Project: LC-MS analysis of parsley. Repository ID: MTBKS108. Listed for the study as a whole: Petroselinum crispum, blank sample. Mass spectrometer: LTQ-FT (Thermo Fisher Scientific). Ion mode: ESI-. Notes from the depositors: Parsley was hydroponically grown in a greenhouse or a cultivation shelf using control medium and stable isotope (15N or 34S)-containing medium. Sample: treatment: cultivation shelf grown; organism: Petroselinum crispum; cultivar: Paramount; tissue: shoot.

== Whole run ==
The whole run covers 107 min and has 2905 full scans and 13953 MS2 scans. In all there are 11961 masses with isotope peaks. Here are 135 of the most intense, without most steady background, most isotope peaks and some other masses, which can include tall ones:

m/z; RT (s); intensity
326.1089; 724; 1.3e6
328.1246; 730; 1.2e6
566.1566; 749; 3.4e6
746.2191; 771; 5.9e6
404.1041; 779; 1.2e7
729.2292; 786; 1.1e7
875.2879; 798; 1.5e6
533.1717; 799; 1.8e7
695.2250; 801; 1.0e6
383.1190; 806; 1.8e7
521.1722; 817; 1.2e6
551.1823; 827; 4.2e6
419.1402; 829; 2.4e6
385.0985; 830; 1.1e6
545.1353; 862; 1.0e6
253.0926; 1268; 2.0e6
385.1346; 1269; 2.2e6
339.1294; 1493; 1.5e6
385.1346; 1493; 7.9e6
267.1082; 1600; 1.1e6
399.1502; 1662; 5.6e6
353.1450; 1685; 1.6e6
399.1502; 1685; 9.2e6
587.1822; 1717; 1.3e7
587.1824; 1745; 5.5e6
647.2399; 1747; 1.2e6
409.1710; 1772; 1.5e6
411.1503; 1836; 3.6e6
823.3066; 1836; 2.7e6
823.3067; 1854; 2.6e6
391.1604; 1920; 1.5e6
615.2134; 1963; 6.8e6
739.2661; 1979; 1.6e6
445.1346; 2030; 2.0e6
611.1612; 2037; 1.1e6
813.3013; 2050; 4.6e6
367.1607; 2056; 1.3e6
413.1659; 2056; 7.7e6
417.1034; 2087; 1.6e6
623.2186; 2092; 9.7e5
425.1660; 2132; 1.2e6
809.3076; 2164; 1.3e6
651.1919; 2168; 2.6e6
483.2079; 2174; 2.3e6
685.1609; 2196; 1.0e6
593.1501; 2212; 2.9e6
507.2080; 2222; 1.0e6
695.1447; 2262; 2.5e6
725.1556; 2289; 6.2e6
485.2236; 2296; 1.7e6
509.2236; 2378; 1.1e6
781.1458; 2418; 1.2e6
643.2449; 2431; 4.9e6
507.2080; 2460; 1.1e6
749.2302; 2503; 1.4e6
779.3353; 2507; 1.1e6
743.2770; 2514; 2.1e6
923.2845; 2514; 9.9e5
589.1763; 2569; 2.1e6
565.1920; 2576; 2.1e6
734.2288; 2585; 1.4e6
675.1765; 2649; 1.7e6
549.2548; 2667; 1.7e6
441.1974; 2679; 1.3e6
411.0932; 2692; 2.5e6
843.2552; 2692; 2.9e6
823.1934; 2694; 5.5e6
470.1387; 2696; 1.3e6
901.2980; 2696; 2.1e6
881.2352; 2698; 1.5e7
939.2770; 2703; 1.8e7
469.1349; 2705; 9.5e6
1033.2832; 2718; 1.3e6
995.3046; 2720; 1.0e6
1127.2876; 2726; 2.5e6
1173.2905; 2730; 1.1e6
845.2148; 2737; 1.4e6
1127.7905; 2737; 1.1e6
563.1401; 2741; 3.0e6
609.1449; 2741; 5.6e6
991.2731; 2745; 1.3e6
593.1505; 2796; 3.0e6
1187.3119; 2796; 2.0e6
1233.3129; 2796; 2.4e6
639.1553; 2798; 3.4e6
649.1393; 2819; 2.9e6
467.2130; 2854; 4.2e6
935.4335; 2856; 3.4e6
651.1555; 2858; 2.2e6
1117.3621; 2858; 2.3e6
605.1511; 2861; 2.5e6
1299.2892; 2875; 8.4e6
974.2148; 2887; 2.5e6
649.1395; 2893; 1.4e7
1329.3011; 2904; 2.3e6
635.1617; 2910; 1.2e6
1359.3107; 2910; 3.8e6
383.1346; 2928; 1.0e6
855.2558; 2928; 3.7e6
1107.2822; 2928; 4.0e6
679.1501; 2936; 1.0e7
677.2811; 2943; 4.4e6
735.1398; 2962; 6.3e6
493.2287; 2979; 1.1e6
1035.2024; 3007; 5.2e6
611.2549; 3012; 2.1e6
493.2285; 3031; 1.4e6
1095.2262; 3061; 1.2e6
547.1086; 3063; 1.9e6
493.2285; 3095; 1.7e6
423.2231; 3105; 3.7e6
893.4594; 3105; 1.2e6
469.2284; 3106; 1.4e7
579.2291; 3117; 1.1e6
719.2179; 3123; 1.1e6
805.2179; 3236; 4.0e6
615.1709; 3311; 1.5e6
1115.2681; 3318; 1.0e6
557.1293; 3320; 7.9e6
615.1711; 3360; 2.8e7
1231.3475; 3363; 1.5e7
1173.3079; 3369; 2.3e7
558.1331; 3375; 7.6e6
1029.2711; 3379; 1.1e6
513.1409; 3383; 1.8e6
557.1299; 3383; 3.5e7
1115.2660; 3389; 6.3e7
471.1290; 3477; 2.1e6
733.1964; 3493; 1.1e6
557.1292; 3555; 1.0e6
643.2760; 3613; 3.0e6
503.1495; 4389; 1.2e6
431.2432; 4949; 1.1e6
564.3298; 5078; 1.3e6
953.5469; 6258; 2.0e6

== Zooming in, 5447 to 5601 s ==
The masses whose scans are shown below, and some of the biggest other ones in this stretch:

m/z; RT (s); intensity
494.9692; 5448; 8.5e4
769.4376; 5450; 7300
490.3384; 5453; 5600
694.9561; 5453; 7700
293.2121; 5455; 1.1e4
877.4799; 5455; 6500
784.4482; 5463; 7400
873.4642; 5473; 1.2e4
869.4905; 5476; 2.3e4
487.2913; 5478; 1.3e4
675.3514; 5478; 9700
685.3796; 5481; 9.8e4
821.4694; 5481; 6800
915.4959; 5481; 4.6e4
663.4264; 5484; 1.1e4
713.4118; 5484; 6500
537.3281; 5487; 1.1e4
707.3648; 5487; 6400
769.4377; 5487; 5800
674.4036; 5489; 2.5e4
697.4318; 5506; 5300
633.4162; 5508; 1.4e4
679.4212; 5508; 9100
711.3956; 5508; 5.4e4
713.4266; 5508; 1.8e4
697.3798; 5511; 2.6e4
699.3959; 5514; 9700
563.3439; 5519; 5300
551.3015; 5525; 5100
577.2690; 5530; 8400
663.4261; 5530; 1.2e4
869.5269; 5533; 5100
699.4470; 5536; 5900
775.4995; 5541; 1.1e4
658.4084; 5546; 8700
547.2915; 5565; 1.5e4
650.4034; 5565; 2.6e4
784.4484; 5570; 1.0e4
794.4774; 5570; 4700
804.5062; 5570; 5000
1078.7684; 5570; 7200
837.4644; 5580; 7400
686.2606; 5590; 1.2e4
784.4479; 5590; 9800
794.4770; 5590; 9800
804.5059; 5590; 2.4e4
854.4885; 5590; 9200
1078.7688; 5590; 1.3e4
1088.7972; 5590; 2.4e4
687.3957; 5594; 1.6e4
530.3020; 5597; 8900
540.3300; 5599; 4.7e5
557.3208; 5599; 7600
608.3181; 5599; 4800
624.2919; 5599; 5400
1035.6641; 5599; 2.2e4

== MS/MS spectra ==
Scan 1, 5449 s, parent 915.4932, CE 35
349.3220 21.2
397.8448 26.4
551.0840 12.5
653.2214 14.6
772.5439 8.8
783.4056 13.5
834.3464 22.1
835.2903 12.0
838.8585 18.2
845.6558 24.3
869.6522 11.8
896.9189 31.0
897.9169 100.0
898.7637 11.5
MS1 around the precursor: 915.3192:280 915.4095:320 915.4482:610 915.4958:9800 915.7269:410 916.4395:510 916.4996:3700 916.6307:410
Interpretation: Ion formula probably C46H75O18-. Another ion of the same compound would help confirm this. Some main peaks are unassigned, so the spectrum may be mixed.

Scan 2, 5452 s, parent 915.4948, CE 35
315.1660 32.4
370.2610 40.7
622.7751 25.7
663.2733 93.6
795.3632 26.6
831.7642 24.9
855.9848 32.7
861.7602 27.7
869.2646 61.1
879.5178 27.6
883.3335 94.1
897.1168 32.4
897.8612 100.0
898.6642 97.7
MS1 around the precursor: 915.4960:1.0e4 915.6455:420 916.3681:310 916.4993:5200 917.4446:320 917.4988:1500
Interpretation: Ion formula probably C46H75O18-. Another ion of the same compound would help confirm this. Some main peaks are unassigned, so the spectrum may be mixed.

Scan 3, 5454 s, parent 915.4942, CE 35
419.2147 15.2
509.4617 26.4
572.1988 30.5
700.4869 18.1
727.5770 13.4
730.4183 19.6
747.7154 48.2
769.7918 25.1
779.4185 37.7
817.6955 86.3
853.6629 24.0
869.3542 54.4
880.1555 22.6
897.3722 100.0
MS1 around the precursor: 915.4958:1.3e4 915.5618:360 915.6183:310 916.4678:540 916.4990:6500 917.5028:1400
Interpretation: Ion formula probably C46H75O18-. Another ion of the same compound would help confirm this. Some main peaks are unassigned, so the spectrum may be mixed.

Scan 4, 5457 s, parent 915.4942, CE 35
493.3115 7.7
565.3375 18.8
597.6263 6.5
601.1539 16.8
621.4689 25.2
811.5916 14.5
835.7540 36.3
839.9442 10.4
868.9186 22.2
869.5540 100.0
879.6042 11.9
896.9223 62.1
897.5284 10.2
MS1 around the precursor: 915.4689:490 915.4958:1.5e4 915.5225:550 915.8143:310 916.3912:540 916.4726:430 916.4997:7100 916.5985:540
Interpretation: Ion formula probably C46H75O18-. Another ion of the same compound would help confirm this. Some main peaks are unassigned, so the spectrum may be mixed.

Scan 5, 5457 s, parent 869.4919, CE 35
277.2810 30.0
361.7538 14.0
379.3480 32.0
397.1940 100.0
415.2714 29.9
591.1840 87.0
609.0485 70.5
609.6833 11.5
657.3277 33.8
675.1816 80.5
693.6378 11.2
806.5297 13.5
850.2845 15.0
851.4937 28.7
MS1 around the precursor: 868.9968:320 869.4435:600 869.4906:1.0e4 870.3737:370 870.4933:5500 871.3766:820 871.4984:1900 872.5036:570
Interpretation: Ion formula probably C45H73O16-. A better scan would help confirm this. Some main peaks are unassigned, so the spectrum may be mixed.

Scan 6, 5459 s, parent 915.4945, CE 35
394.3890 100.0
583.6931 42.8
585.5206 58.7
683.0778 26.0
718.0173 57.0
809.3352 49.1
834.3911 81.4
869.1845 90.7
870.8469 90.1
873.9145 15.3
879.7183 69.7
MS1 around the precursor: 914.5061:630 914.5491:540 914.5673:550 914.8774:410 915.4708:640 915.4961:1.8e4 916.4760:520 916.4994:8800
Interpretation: Ion formula probably C46H75O18-. Another ion of the same compound would help confirm this. Some main peaks are unassigned, so the spectrum may be mixed.

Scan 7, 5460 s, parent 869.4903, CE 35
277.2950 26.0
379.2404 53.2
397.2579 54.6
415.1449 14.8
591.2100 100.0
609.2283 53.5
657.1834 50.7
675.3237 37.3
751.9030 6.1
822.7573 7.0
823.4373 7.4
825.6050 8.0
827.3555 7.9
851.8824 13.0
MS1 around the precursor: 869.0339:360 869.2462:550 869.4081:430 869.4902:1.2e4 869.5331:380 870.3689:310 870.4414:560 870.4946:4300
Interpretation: Ion formula probably C45H73O16-. A better scan would help confirm this. Some main peaks are unassigned, so the spectrum may be mixed.

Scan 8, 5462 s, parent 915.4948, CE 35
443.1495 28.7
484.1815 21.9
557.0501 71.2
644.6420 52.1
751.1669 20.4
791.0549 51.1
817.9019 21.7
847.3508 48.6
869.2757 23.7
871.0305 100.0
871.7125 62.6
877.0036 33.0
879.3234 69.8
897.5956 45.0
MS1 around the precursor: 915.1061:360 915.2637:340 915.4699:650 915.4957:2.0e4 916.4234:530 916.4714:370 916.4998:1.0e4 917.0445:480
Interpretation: Ion formula probably C46H75O18-. Another ion of the same compound would help confirm this. Some main peaks are unassigned, so the spectrum may be mixed.

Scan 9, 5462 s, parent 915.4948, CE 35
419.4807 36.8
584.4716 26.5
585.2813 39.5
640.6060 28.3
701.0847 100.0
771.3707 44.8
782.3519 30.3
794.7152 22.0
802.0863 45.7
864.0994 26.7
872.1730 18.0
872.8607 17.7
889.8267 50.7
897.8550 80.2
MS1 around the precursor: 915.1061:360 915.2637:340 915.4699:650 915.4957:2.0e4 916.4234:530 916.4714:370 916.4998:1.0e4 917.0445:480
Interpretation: Ion formula probably C46H75O18-. Another ion of the same compound would help confirm this. Some main peaks are unassigned, so the spectrum may be mixed.

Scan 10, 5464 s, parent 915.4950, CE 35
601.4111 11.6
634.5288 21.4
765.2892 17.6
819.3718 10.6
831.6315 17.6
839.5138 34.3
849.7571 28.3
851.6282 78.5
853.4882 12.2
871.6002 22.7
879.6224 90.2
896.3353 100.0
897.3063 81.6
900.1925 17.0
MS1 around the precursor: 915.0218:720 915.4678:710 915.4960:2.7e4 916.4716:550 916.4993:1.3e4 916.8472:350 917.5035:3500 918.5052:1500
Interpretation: Ion formula probably C46H75O18-. Another ion of the same compound would help confirm this. Some main peaks are unassigned, so the spectrum may be mixed.

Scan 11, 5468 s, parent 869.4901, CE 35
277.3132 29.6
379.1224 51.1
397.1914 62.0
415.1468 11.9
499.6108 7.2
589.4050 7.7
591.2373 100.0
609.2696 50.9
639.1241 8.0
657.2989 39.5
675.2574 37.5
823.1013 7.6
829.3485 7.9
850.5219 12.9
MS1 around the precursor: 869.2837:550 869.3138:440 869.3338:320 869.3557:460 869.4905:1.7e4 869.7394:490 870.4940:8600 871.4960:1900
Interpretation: Ion formula probably C45H73O16-. A better scan would help confirm this. Some main peaks are unassigned, so the spectrum may be mixed.

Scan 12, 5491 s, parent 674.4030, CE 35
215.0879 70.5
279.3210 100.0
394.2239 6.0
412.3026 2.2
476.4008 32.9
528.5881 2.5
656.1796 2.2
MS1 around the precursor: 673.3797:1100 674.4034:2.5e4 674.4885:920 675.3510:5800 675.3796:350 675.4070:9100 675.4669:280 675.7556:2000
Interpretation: Ion formula probably C34H61NO10P-. A better scan would help confirm this.
Fragment ions:
- 394.2239 C21H32NO6-

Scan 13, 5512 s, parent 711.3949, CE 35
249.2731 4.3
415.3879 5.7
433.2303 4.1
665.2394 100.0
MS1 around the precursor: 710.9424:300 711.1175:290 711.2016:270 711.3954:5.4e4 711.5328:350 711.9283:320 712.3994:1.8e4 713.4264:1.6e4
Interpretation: Ion formula probably C37H59O13-. A better scan would help confirm this. Some main peaks are unassigned, so the spectrum may be mixed.

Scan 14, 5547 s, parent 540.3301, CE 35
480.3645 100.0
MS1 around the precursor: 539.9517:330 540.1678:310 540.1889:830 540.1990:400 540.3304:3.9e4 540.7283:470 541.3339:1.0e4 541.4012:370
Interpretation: Ion formula probably C25H51NO9P-. A better scan would help confirm this. Some main peaks are unassigned, so the spectrum may be mixed.

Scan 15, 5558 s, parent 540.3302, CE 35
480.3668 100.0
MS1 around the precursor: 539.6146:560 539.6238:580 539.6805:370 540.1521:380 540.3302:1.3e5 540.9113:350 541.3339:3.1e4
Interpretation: Ion formula probably C25H51NO9P-. A better scan would help confirm this. Some main peaks are unassigned, so the spectrum may be mixed.

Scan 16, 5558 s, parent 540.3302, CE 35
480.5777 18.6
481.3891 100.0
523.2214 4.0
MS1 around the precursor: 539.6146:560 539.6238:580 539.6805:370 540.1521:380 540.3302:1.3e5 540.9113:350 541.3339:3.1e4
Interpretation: Ion formula probably C25H51NO9P-. Some main peaks are unassigned, so the spectrum may be mixed.

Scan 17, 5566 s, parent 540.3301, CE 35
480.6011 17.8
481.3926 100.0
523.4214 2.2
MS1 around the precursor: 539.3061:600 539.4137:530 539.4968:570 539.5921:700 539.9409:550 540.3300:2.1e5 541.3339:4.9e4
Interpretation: Ion formula probably C25H51NO9P-. Some main peaks are unassigned, so the spectrum may be mixed.

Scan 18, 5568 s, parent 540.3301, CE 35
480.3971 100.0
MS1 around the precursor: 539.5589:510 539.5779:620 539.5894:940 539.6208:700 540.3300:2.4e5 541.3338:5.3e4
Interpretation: Ion formula probably C25H51NO9P-. A better scan would help confirm this. Some main peaks are unassigned, so the spectrum may be mixed.

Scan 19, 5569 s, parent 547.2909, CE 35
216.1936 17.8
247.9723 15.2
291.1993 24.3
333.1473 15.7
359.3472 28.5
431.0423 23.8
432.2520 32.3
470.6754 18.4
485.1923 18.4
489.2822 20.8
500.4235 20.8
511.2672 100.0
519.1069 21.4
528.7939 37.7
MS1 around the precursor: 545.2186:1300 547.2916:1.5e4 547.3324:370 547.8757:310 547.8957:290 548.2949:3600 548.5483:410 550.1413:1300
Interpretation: Ion formula probably C30H43O9-. Some main peaks are unassigned, so the spectrum may be mixed.

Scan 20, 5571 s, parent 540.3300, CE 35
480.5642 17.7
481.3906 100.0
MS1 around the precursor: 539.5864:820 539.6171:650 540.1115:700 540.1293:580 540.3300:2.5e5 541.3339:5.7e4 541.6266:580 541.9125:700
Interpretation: Ion formula probably C25H51NO9P-. A better scan would help confirm this. Some main peaks are unassigned, so the spectrum may be mixed.

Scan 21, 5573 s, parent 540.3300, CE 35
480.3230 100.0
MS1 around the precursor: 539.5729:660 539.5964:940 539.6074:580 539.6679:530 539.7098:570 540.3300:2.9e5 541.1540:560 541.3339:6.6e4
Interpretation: Ion formula probably C25H51NO9P-. A better scan would help confirm this.

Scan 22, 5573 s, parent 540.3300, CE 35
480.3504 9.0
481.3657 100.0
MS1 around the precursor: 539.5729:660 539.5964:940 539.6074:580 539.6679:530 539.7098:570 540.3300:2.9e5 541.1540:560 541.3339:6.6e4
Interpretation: Ion formula probably C25H51NO9P-. A better scan would help confirm this.

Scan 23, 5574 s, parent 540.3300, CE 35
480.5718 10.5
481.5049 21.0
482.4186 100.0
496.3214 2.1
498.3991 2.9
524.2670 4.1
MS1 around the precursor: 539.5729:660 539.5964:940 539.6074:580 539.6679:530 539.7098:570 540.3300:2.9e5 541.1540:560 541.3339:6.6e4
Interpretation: Ion formula probably C25H51NO9P-. A better scan would help confirm this. Some main peaks are unassigned, so the spectrum may be mixed.

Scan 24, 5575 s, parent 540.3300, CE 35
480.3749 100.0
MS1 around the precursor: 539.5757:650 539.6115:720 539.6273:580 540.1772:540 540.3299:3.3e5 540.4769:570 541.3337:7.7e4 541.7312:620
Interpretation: Ion formula probably C25H51NO9P-. A better scan would help confirm this. Some main peaks are unassigned, so the spectrum may be mixed.

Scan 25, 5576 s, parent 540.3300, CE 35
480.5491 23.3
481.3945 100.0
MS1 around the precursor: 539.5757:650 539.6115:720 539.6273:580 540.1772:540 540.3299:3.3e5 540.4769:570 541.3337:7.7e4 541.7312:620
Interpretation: Ion formula probably C25H51NO9P-. A better scan would help confirm this. Some main peaks are unassigned, so the spectrum may be mixed.

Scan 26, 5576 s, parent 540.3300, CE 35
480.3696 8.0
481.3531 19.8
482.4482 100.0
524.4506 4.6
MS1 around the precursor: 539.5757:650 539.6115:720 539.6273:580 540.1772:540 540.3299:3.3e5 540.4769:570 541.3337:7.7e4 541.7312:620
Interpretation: Ion formula probably C25H51NO9P-. A better scan would help confirm this. Some main peaks are unassigned, so the spectrum may be mixed.

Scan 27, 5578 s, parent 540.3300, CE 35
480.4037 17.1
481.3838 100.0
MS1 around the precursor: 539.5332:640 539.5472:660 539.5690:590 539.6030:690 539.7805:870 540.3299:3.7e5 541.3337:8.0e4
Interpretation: Ion formula probably C25H51NO9P-. A better scan would help confirm this. Some main peaks are unassigned, so the spectrum may be mixed.

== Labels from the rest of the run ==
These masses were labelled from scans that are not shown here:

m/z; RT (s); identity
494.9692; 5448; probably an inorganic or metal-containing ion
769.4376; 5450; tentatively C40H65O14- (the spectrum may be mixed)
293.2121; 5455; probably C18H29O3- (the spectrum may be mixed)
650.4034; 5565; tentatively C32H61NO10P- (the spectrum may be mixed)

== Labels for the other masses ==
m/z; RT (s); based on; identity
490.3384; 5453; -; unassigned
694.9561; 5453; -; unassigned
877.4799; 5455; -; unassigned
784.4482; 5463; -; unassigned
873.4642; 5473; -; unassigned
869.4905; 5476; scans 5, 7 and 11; tentatively C45H73O16- (the spectrum may be mixed)
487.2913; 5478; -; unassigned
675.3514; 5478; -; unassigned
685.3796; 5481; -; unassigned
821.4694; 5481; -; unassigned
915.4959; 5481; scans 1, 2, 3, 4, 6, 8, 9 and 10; tentatively C46H75O18- (the spectrum may be mixed)
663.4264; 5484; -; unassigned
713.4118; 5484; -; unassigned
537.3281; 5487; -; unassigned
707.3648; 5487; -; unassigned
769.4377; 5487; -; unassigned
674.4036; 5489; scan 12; tentatively C34H61NO10P-
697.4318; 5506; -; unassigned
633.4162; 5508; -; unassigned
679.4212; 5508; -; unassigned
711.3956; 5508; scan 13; tentatively C37H59O13- (the spectrum may be mixed)
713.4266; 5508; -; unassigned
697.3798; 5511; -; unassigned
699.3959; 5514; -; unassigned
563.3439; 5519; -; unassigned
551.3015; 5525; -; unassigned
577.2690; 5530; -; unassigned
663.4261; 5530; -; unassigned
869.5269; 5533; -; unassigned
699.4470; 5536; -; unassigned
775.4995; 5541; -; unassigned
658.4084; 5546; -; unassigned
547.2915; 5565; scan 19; tentatively C30H43O9- (the spectrum may be mixed)
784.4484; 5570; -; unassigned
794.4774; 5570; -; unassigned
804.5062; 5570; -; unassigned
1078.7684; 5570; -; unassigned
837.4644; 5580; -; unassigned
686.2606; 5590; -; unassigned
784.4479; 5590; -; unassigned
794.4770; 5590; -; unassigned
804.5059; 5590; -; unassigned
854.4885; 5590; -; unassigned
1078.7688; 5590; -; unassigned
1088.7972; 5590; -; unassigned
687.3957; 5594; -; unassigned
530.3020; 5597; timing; probably [M+Cl]- of the molecule that gives 540.3300 (tentatively C24H50NO7P)
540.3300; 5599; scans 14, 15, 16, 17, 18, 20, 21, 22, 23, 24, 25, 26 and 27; tentatively C25H51NO9P- (the spectrum may be mixed), which with 530.3020, 557.3208 and 608.3181 fits [M+HCOO]- of C24H50NO7P
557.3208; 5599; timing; probably [M+NO3]- of the molecule that gives 540.3300 (tentatively C24H50NO7P)
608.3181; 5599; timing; probably [M+HCOO+HCOONa]- of the molecule that gives 540.3300 (tentatively C24H50NO7P)
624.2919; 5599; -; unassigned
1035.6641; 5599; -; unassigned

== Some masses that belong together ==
- At 5599 s, 4 masses probably come from one molecule, C24H50NO7P: 540.3300 [M+HCOO]-, 530.3020 [M+Cl]-, 557.3208 [M+NO3]- and 608.3181 [M+HCOO+HCOONa]-.